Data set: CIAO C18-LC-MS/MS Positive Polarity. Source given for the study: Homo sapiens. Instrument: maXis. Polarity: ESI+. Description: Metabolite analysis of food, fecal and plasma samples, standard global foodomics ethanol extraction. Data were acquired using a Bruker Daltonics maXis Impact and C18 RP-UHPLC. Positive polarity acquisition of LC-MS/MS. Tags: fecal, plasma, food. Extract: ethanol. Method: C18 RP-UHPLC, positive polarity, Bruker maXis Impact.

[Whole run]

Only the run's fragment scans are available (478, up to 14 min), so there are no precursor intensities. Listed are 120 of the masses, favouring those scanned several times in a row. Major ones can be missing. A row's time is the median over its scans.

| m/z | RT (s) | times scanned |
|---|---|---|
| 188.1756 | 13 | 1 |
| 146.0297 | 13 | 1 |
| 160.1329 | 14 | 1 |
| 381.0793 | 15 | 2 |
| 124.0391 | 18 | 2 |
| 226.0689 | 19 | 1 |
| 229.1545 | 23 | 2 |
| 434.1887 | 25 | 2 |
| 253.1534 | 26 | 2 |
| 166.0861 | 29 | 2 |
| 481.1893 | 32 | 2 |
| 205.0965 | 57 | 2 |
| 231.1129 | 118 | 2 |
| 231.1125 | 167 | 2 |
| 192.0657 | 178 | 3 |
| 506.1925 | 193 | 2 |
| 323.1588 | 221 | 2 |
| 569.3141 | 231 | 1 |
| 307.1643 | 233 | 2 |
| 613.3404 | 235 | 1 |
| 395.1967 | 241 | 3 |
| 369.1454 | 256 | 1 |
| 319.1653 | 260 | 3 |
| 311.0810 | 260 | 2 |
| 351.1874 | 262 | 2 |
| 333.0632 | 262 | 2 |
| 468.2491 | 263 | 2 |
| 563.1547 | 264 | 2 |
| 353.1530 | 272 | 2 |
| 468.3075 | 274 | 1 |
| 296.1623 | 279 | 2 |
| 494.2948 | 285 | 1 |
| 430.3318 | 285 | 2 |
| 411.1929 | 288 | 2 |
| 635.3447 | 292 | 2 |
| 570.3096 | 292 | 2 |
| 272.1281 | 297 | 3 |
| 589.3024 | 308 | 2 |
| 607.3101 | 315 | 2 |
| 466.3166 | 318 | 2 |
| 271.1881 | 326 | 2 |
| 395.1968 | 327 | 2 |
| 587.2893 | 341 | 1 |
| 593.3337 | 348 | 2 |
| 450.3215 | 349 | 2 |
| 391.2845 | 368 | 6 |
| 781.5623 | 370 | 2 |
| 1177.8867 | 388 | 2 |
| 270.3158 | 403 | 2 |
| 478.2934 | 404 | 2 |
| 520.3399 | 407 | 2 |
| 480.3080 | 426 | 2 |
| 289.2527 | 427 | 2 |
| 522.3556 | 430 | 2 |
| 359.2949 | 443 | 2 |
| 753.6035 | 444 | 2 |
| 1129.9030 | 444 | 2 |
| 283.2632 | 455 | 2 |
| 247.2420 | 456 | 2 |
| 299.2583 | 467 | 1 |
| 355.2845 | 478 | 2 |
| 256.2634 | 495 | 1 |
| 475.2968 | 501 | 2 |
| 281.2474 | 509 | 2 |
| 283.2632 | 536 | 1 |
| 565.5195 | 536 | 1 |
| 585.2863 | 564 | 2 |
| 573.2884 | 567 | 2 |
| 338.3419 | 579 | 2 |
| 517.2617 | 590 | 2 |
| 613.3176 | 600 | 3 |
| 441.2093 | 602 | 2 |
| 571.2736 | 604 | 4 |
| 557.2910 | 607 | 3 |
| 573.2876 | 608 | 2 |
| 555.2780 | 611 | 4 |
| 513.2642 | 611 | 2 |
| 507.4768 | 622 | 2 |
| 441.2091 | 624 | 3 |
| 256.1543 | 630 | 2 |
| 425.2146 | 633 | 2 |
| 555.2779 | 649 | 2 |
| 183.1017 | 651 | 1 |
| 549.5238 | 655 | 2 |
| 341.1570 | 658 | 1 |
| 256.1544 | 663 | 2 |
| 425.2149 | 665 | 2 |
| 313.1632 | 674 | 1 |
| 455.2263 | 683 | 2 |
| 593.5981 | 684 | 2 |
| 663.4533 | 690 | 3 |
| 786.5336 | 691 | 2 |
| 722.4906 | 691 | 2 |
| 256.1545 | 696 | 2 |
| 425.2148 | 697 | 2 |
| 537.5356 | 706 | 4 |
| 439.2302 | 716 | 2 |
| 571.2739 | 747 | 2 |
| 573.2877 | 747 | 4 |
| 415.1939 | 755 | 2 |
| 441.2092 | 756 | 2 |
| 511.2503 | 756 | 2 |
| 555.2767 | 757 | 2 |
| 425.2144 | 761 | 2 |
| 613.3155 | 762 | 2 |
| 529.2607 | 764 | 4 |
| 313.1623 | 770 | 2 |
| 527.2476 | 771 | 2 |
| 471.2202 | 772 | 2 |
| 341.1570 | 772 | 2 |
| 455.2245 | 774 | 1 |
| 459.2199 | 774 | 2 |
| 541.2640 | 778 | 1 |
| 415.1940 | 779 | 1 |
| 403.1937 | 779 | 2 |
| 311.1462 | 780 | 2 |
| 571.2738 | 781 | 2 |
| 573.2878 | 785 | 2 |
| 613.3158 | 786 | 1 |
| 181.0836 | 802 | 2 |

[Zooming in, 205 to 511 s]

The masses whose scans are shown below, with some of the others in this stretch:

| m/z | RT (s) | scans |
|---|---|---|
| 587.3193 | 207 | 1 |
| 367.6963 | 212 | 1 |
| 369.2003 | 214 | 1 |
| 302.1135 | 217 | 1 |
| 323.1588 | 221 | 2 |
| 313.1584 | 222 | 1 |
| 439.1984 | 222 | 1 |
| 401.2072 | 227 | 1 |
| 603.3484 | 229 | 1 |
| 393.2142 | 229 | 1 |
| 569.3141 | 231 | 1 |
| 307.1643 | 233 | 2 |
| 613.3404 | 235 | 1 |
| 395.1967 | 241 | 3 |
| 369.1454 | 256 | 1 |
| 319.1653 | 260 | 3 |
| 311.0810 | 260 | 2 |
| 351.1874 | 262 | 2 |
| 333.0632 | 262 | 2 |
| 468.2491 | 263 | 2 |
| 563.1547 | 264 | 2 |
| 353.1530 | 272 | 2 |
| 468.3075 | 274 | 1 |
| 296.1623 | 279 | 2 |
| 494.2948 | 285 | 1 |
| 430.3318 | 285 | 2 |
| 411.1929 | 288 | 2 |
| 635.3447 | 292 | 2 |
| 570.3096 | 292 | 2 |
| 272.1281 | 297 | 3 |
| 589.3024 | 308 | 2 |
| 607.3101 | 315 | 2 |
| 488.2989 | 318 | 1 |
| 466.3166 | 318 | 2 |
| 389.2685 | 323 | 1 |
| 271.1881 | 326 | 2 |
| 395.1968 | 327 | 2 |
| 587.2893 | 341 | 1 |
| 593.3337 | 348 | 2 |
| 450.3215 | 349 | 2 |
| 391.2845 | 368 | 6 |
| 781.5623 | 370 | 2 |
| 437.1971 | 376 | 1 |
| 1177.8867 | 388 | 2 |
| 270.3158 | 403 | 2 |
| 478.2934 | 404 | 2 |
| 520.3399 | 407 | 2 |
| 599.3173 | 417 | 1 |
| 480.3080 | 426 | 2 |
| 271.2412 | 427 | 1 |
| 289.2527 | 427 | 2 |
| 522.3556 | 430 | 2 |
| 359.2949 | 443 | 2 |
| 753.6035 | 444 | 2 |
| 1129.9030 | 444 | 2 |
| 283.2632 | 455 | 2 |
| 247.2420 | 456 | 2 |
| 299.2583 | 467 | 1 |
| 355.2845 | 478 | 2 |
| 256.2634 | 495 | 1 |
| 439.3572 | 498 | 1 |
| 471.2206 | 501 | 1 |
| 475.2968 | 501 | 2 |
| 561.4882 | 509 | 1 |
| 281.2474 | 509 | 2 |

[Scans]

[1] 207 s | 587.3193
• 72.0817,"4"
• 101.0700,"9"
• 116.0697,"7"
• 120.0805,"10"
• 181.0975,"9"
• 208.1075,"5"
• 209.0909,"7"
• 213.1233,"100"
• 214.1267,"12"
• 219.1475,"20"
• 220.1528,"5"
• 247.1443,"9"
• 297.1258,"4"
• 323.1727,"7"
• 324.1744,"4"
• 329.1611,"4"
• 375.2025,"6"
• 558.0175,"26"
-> Small ions: 120.0805 C8H10N+, 116.0697 C5H10NO2+. Formula: undetermined. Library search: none.

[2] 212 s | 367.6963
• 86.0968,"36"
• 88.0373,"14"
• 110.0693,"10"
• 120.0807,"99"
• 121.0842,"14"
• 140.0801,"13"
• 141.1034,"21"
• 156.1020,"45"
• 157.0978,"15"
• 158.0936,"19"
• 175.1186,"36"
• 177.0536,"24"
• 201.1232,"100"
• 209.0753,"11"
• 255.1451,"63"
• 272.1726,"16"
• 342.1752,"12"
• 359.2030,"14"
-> Small ions: 156.1020 C8H14NO2+, 120.0807 C8H10N+, 86.0968 C5H12N+. Formula: undetermined. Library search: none.

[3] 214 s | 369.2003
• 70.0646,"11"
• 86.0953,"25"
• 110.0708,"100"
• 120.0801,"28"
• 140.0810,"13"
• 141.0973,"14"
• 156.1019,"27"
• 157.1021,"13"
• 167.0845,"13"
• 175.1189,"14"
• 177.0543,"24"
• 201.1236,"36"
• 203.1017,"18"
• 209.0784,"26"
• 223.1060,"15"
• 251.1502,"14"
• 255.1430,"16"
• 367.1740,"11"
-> Small ions: 156.1019 C8H14NO2+, 140.0810 C6H10N3O+, 120.0801 C8H10N+, 110.0708 C5H8N3+, 70.0646 C4H8N+. Formula: undetermined. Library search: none.

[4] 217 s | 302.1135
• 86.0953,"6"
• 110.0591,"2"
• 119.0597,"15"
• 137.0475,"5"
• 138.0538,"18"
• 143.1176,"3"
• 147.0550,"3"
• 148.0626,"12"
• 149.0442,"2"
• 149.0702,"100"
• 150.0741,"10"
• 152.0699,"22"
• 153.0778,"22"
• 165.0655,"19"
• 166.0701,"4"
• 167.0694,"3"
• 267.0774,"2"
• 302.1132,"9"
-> Tentatively Cc1ncc(CO)c(C=NNc2ccc(C(=O)O)cc2)c1O (C15H15N3O4, [M+H]+).
Chance of each structure for C15H15N3O4 [M+H]+:
- Cc1ncc(CO)c(C=NNc2ccc(C(=O)O)cc2)c1O (0.52)
- Cc1ncc(CO)c(C=NN=Cc2ccc(O)c(O)c2)c1O (0.08)
- something else (0.40)
Peaks:
- 119.0597 = C7H7N2+ loss of C8H9NO4
- 138.0538 = C7H8NO2+ loss of C8H8N2O2
- 148.0626 = C8H8N2O+•
- 149.0702 = C8H9N2O+ loss of C7H7NO3
- 152.0699 = C8H10NO2+ loss of C7H6N2O2
- 153.0778 = C8H11NO2+•
- 165.0655 = C8H9N2O2+ loss of C7H7NO2
- 302.1132 = C15H16N3O4+ precursor

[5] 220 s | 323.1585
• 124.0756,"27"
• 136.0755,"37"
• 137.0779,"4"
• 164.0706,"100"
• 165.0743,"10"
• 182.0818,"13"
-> The ion is C16H23N2O5+.
Peaks:
- 124.0756 = C7H10NO+ loss of C9H13NO4
- 136.0755 = C8H10NO+ loss of C8H13NO4
- 164.0706 = C9H10NO2+ loss of C7H13NO3

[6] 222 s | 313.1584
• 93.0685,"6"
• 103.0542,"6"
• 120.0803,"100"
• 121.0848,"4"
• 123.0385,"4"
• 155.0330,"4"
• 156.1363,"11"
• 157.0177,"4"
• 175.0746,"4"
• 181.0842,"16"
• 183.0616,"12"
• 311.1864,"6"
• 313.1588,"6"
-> Ion C15H25N2O3S+, likely [M+H]+ of C15H24N2O3S; structure open. A better scan would help confirm this.
Peaks:
- 103.0542 = C8H7+
- 120.0803 = C8H10N+ loss of C7H15NO3S
- 313.1588 = C15H25N2O3S+ precursor

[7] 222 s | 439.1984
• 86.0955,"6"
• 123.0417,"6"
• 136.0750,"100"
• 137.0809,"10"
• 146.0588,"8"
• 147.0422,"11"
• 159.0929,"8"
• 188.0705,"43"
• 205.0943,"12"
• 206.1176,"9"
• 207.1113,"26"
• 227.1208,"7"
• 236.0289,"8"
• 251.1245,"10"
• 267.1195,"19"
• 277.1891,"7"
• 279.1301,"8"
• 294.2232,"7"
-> Tentatively CC(N)C(=O)NC(Cc1ccc(O)cc1)C(=O)NC(Cc1c[nH]c2ccccc12)C(=O)O or a related isomer (C23H26N4O5, [M+H]+).
Chance of each structure for C23H26N4O5 [M+H]+:
- CC(N)C(=O)NC(Cc1ccc(O)cc1)C(=O)NC(Cc1c[nH]c2ccccc12)C(=O)O (0.44)
- something else (0.56)
Peaks:
- 86.0955 = C5H12N+
- 136.0750 = C8H10NO+
- 146.0588 = C9H8NO+
- 147.0422 = C7H5N3O+•
- 188.0705 = C11H10NO2+
- 206.1176 = C12H16NO2+
- 236.0289 = C9H6N3O5+

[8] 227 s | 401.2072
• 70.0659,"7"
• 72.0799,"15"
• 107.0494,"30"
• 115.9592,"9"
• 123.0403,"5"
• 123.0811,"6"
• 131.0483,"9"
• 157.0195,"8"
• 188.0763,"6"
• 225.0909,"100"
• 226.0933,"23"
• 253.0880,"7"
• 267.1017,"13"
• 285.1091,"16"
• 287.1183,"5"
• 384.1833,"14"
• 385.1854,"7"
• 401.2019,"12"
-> Tentative composition C22H29N2O5+.
Peaks:
- 70.0659 = C4H8N+
- 72.0799 = C4H10N+
- 107.0494 = C7H7O+
- 131.0483 = C9H7O+
- 225.0909 = C15H13O2+ loss of C7H16N2O3
- 267.1017 = C17H15O3+ loss of C5H14N2O2
- 287.1183 = C19H15N2O+
- 401.2019 = C22H29N2O5+ precursor

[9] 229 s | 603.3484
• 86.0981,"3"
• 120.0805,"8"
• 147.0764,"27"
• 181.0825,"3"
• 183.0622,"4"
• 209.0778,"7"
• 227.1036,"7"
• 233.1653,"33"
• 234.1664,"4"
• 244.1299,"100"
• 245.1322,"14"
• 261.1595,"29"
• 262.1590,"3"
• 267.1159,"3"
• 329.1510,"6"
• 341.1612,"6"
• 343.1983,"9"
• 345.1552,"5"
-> Small ions: 147.0764 C5H11N2O3+, 120.0805 C8H10N+. Formula: undetermined. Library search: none.

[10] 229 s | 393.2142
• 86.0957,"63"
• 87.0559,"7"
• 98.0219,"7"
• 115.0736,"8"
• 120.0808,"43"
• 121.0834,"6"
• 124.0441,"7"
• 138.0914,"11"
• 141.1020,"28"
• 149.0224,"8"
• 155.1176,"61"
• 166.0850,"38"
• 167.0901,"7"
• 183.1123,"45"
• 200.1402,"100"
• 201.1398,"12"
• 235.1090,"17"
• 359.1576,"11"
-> Ion C19H29N4O5+, likely [M+H]+ of C19H28N4O5; structure open.
Chance of each structure for C19H28N4O5 [M+H]+:
- Asn-Ile-Phe, CCC(C)C(NC(=O)C(N)CC(N)=O)C(=O)NC(Cc1ccccc1)C(=O)O (0.06)
- Asn-Leu-Phe, CC(C)CC(NC(=O)C(N)CC(N)=O)C(=O)NC(Cc1ccccc1)C(=O)O (0.05)
- something else (0.89)
Peaks:
- 86.0957 = C5H12N+
- 87.0559 = C3H7N2O+
- 120.0808 = C8H10N+
- 138.0914 = C8H12NO+
- 141.1020 = C7H13N2O+
- 149.0224 = C8H5O3+
- 155.1176 = C8H15N2O+
- 166.0850 = C9H12NO2+
- 183.1123 = C9H15N2O2+

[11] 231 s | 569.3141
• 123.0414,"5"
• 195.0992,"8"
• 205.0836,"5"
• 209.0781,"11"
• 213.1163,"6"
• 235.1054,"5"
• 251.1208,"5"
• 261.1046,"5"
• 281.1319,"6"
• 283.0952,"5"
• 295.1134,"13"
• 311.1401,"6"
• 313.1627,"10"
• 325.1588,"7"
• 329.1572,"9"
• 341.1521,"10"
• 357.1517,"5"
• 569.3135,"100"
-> Tentative composition C24H50NaO13+. This ion alone may not settle the call.

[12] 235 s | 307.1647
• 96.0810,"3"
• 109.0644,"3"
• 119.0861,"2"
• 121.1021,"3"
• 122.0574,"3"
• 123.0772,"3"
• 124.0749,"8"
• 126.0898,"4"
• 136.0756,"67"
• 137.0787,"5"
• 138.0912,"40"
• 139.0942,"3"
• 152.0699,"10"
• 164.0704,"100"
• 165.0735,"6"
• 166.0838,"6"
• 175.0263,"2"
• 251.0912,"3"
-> Tentative composition C16H23N2O4+. A better scan would help confirm this.
Peaks:
- 124.0749 = C7H10NO+ loss of C9H13NO3
- 136.0756 = C8H10NO+ loss of C8H13NO3
- 138.0912 = C8H12NO+ loss of C8H11NO3
- 152.0699 = C8H10NO2+ loss of C8H13NO2
- 164.0704 = C9H10NO2+ loss of C7H13NO2

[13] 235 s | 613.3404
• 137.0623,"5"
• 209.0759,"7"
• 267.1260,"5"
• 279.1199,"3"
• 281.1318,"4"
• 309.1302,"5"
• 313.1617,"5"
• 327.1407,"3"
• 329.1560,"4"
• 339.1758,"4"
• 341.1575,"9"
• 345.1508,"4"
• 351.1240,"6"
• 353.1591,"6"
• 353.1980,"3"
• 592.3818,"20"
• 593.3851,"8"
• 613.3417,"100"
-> The ion is C26H54NaO14+. This ion alone may not settle the call.

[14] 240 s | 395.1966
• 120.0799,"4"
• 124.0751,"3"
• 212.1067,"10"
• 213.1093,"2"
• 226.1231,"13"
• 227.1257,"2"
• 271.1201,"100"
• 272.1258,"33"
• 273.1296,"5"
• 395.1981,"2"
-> Tentative composition C23H27N2O4+.
Peaks:
- 212.1067 = C14H14NO+ loss of C9H13NO3
- 226.1231 = C15H16NO+ loss of C8H11NO3
- 271.1201 = C16H17NO3+•
- 395.1981 = C23H27N2O4+ precursor

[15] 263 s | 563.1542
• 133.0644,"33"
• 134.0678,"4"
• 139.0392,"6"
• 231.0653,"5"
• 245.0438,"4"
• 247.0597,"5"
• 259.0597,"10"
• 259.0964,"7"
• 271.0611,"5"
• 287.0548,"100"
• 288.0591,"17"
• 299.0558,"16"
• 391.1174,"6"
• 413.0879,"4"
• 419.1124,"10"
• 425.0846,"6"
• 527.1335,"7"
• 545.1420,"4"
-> Ion C30H27O11+, likely [M+H]+ of C30H26O11; structure open. Class: Flavonoids.
Peaks:
- 133.0644 = C9H9O+
- 139.0392 = C7H7O3+
- 231.0653 = C13H11O4+
- 247.0597 = C13H11O5+
- 259.0597 = C14H11O5+
- 259.0964 = C15H15O4+
- 287.0548 = C15H11O6+
- 391.1174 = C23H19O6+ loss of C7H8O5
- 419.1124 = C24H19O7+ loss of C6H8O4
- 425.0846 = C22H17O9+ loss of C8H10O2
- 527.1335 = C30H23O9+ loss of 2 H2O

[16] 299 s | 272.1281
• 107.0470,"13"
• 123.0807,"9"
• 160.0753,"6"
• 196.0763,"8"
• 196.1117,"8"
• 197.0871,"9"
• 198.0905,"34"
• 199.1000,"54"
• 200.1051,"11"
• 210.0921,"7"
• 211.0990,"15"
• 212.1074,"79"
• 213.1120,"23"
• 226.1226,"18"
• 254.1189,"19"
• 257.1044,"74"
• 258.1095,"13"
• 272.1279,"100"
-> Ion C16H18NO3+, likely [M+H]+ of C16H17NO3; structure open.
Peaks:
- 160.0753 = C10H10NO+ loss of C6H8O2
- 196.1117 = C14H14N+ loss of C2H4O3
- 198.0905 = C13H12NO+ loss of C3H6O2
- 211.0990 = C14H13NO+•
- 212.1074 = C14H14NO+ loss of C2H4O2
- 226.1226 = C15H16NO+ loss of CH2O2
- 257.1044 = C15H15NO3+•
- 272.1279 = C16H18NO3+ precursor

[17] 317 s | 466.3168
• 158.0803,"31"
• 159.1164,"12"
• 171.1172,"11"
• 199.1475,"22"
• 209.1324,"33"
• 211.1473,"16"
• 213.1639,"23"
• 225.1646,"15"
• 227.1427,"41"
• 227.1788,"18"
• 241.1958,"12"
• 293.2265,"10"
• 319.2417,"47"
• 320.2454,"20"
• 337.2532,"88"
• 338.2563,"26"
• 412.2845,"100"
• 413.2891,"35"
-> [M+H]+, C26H43NO6, CC(CCC(=O)NCC(=O)O)C1CCC2C3C(O)CC4CC(O)CCC4(C)C3CC(O)C12C, glycocholic acid [level 2].
Peaks:
- 158.0803 = C7H12NO3+ (piece *C(C)CCC(=O)NCC(=O)O)
- 159.1164 = C12H15+
- 171.1172 = C13H15+
- 199.1475 = C15H19+
- 209.1324 = C16H17+
- 211.1473 = C16H19+
- 213.1639 = C16H21+
- 227.1427 = C16H19O+
- 227.1788 = C17H23+
- 319.2417 = C24H31+
- 337.2532 = C24H33O+
- 412.2845 = C26H38NO3+ loss of 3 H2O

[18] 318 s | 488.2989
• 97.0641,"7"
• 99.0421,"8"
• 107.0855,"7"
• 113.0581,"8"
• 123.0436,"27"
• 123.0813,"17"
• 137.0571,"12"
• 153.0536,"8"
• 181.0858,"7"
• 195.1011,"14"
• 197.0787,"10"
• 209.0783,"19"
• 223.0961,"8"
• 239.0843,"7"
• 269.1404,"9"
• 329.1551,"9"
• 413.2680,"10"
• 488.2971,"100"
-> Elutes with scan 17, and the two masses fit one molecule, C26H43NO6, as [M+H]+ there and [M+Na]+ here. The ion is then C26H43NNaO6+.
Peaks:
- 97.0641 = C6H9O+
- 99.0421 = C3H8NaO2+
- 107.0855 = C8H11+
- 153.0536 = C8H9O3+
- 223.0961 = C12H15O4+
- 413.2680 = C26H37O4+
- 488.2971 = C26H43NNaO6+ precursor

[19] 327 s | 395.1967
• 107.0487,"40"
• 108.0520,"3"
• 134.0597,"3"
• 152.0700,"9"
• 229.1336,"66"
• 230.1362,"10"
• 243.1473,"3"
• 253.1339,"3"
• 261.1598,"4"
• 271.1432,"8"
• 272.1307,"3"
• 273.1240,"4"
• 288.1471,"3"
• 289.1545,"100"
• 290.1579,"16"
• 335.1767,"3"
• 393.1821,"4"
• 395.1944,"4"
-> Ion C23H27N2O4+, likely [M+H]+ of C23H26N2O4; structure open.
Peaks:
- 107.0487 = C7H7O+
- 152.0700 = C8H10NO2+
- 229.1336 = C14H17N2O+ loss of C9H10O3
- 271.1432 = C16H19N2O2+ loss of C7H8O2
- 289.1545 = C16H21N2O3+ loss of C7H6O
- 395.1944 = C23H27N2O4+ precursor

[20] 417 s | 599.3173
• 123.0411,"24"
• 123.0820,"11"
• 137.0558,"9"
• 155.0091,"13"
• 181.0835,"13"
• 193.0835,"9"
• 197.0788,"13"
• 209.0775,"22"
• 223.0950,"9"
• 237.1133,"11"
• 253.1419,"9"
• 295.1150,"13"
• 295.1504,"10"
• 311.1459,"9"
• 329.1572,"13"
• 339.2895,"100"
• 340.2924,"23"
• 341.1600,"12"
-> The ion is C27H52O12P+. A better scan would help confirm this.

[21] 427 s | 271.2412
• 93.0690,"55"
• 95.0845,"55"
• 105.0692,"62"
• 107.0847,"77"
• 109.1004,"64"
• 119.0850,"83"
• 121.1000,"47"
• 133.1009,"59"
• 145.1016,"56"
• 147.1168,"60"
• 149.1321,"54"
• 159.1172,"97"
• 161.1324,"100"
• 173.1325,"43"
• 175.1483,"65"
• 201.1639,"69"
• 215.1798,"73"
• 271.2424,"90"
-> The ion is C20H31+.
Peaks:
- 93.0690 = C7H9+ loss of C13H22
- 95.0845 = C7H11+ loss of C13H20
- 105.0692 = C8H9+ loss of C12H22
- 107.0847 = C8H11+ loss of C12H20
- 109.1004 = C8H13+ loss of C12H18
- 119.0850 = C9H11+ loss of C11H20
- 133.1009 = C10H13+ loss of C10H18
- 145.1016 = C11H13+ loss of C9H18
- 147.1168 = C11H15+ loss of C9H16
- 149.1321 = C11H17+ loss of C9H14
- 159.1172 = C12H15+ loss of C8H16
- 161.1324 = C12H17+ loss of C8H14
- 173.1325 = C13H17+ loss of C7H14
- 175.1483 = C13H19+ loss of C7H12
- 201.1639 = C15H21+ loss of C5H10
- 215.1798 = C16H23+ loss of C4H8
- 271.2424 = C20H31+ precursor

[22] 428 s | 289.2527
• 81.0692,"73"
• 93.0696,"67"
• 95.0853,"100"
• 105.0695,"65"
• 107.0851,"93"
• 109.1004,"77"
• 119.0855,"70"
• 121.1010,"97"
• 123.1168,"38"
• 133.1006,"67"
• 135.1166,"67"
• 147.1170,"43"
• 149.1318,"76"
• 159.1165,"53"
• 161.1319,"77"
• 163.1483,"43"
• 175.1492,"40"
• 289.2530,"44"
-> The ion is C20H33O+.
Peaks:
- 81.0692 = C6H9+
- 93.0696 = C7H9+ loss of C13H24O
- 95.0853 = C7H11+ loss of C13H22O
- 105.0695 = C8H9+ loss of C12H24O
- 107.0851 = C8H11+ loss of C12H22O
- 109.1004 = C8H13+ loss of C12H20O
- 119.0855 = C9H11+ loss of C11H22O
- 123.1168 = C9H15+ loss of C11H18O
- 133.1006 = C10H13+ loss of C10H20O
- 135.1166 = C10H15+ loss of C10H18O
- 147.1170 = C11H15+ loss of C9H18O
- 149.1318 = C11H17+ loss of C9H16O
- 159.1165 = C12H15+ loss of C8H18O
- 161.1319 = C12H17+ loss of C8H16O
- 163.1483 = C12H19+ loss of C8H14O
- 289.2530 = C20H33O+ precursor

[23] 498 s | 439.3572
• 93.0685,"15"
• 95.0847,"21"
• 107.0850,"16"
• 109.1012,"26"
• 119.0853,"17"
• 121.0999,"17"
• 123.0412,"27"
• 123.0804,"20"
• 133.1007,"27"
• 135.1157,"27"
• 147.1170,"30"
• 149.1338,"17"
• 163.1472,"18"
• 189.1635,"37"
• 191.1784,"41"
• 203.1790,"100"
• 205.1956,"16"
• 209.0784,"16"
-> The ion is C30H47O2+.
Peaks:
- 95.0847 = C7H11+
- 107.0850 = C8H11+
- 109.1012 = C8H13+
- 119.0853 = C9H11+
- 133.1007 = C10H13+
- 135.1157 = C10H15+
- 147.1170 = C11H15+
- 163.1472 = C12H19+
- 189.1635 = C14H21+
- 191.1784 = C14H23+
- 203.1790 = C15H23+
- 205.1956 = C15H25+

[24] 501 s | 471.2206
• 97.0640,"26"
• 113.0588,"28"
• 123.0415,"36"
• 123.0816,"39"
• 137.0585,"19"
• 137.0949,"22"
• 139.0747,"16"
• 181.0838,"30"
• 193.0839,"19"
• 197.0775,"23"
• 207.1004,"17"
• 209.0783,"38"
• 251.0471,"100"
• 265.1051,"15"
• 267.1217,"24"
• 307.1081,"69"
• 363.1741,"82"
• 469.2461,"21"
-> Formula: undetermined. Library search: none.

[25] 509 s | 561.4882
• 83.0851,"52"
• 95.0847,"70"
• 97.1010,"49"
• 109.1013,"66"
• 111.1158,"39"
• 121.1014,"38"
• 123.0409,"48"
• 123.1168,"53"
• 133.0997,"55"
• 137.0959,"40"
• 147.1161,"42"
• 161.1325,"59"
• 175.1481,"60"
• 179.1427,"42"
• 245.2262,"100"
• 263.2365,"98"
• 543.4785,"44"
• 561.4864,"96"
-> The ion is C36H65O4+. Class: Fatty Acyls.
Peaks:
- 83.0851 = C6H11+
- 95.0847 = C7H11+
- 97.1010 = C7H13+
- 109.1013 = C8H13+
- 111.1158 = C8H15+
- 123.1168 = C9H15+
- 137.0959 = C9H13O+
- 147.1161 = C11H15+
- 161.1325 = C12H17+
- 175.1481 = C13H19+
- 179.1427 = C12H19O+
- 245.2262 = C18H29+
- 263.2365 = C18H31O+
- 561.4864 = C36H65O4+ precursor

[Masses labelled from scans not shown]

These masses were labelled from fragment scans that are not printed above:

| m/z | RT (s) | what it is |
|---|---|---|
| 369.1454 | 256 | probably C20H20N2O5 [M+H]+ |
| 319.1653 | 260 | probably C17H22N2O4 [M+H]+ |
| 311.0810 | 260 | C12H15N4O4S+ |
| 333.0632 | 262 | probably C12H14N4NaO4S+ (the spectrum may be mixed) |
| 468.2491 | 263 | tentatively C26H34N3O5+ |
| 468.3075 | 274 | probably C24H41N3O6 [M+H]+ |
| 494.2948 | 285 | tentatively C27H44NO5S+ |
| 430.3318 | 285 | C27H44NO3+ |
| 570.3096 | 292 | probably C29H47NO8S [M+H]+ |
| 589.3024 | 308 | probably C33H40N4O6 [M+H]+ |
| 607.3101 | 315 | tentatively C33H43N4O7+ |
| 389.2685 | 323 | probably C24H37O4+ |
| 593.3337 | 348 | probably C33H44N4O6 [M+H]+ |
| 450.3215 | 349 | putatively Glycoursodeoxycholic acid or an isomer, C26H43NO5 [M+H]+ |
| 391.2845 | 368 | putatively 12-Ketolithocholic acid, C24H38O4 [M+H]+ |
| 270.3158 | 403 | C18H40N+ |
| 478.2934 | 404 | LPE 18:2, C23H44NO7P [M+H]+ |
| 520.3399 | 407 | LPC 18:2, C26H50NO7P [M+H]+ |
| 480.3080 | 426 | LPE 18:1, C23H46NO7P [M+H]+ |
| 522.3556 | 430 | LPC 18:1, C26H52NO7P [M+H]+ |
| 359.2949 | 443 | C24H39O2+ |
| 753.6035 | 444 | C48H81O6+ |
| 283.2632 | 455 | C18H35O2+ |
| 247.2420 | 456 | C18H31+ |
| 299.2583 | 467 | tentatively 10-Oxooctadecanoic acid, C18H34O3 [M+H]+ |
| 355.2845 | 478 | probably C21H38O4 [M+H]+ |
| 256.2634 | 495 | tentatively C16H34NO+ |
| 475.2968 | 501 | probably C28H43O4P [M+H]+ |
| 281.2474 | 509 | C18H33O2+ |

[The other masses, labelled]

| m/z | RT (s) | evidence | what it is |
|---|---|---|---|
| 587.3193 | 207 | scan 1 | unknown |
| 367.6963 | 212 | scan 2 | unknown |
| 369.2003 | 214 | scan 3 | unknown |
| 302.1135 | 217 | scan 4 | tentatively Cc1ncc(CO)c(C=NNc2ccc(C(=O)O)cc2)c1O, C15H15N3O4 [M+H]+ |
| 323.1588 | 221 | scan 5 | C16H23N2O5+ |
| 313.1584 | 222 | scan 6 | probably C15H24N2O3S [M+H]+ |
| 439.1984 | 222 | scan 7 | tentatively CC(N)C(=O)NC(Cc1ccc(O)cc1)C(=O)NC(Cc1c[nH]c2ccccc12)C(=O)O or an isomer, C23H26N4O5 [M+H]+ |
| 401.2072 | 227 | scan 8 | tentatively C22H29N2O5+ |
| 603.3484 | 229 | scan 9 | unknown |
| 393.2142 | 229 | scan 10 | probably C19H28N4O5 [M+H]+ |
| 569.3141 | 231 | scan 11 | tentatively C24H50NaO13+ |
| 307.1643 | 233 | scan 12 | tentatively C16H23N2O4+ |
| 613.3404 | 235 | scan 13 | probably C26H54NaO14+ |
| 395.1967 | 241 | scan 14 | tentatively C23H27N2O4+ |
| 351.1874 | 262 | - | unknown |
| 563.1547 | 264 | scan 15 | probably C30H26O11 [M+H]+ |
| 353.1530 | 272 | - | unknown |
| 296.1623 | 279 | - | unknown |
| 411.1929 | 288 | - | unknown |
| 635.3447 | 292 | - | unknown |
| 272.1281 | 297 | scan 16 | probably C16H17NO3 [M+H]+ |
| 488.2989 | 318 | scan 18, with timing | probably [M+Na]+ of the molecule that gives 466.3166 (putatively glycocholic acid) |
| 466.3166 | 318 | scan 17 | putatively glycocholic acid, C26H43NO6 [M+H]+ |
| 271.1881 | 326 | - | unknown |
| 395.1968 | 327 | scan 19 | probably C23H26N2O4 [M+H]+ |
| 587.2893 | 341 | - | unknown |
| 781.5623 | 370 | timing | probably [2M+H]+ of the molecule that gives 391.2845 (putatively 12-Ketolithocholic acid) |
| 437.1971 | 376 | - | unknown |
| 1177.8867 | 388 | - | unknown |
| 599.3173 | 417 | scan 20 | probably C27H52O12P+ |
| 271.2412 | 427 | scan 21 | C20H31+ |
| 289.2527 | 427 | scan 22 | C20H33O+ |
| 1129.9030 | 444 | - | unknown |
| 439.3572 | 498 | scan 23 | C30H47O2+ |
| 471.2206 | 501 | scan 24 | unknown |
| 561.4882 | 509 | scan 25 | C36H65O4+ |

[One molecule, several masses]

- At 318 s, 2 masses probably come from one molecule, putatively glycocholic acid (C26H43NO6): 466.3166 [M+H]+ and 488.2989 [M+Na]+.
- At 368 s, 2 masses probably come from one molecule, putatively 12-Ketolithocholic acid (C24H38O4): 391.2845 [M+H]+ and 781.5623 [2M+H]+.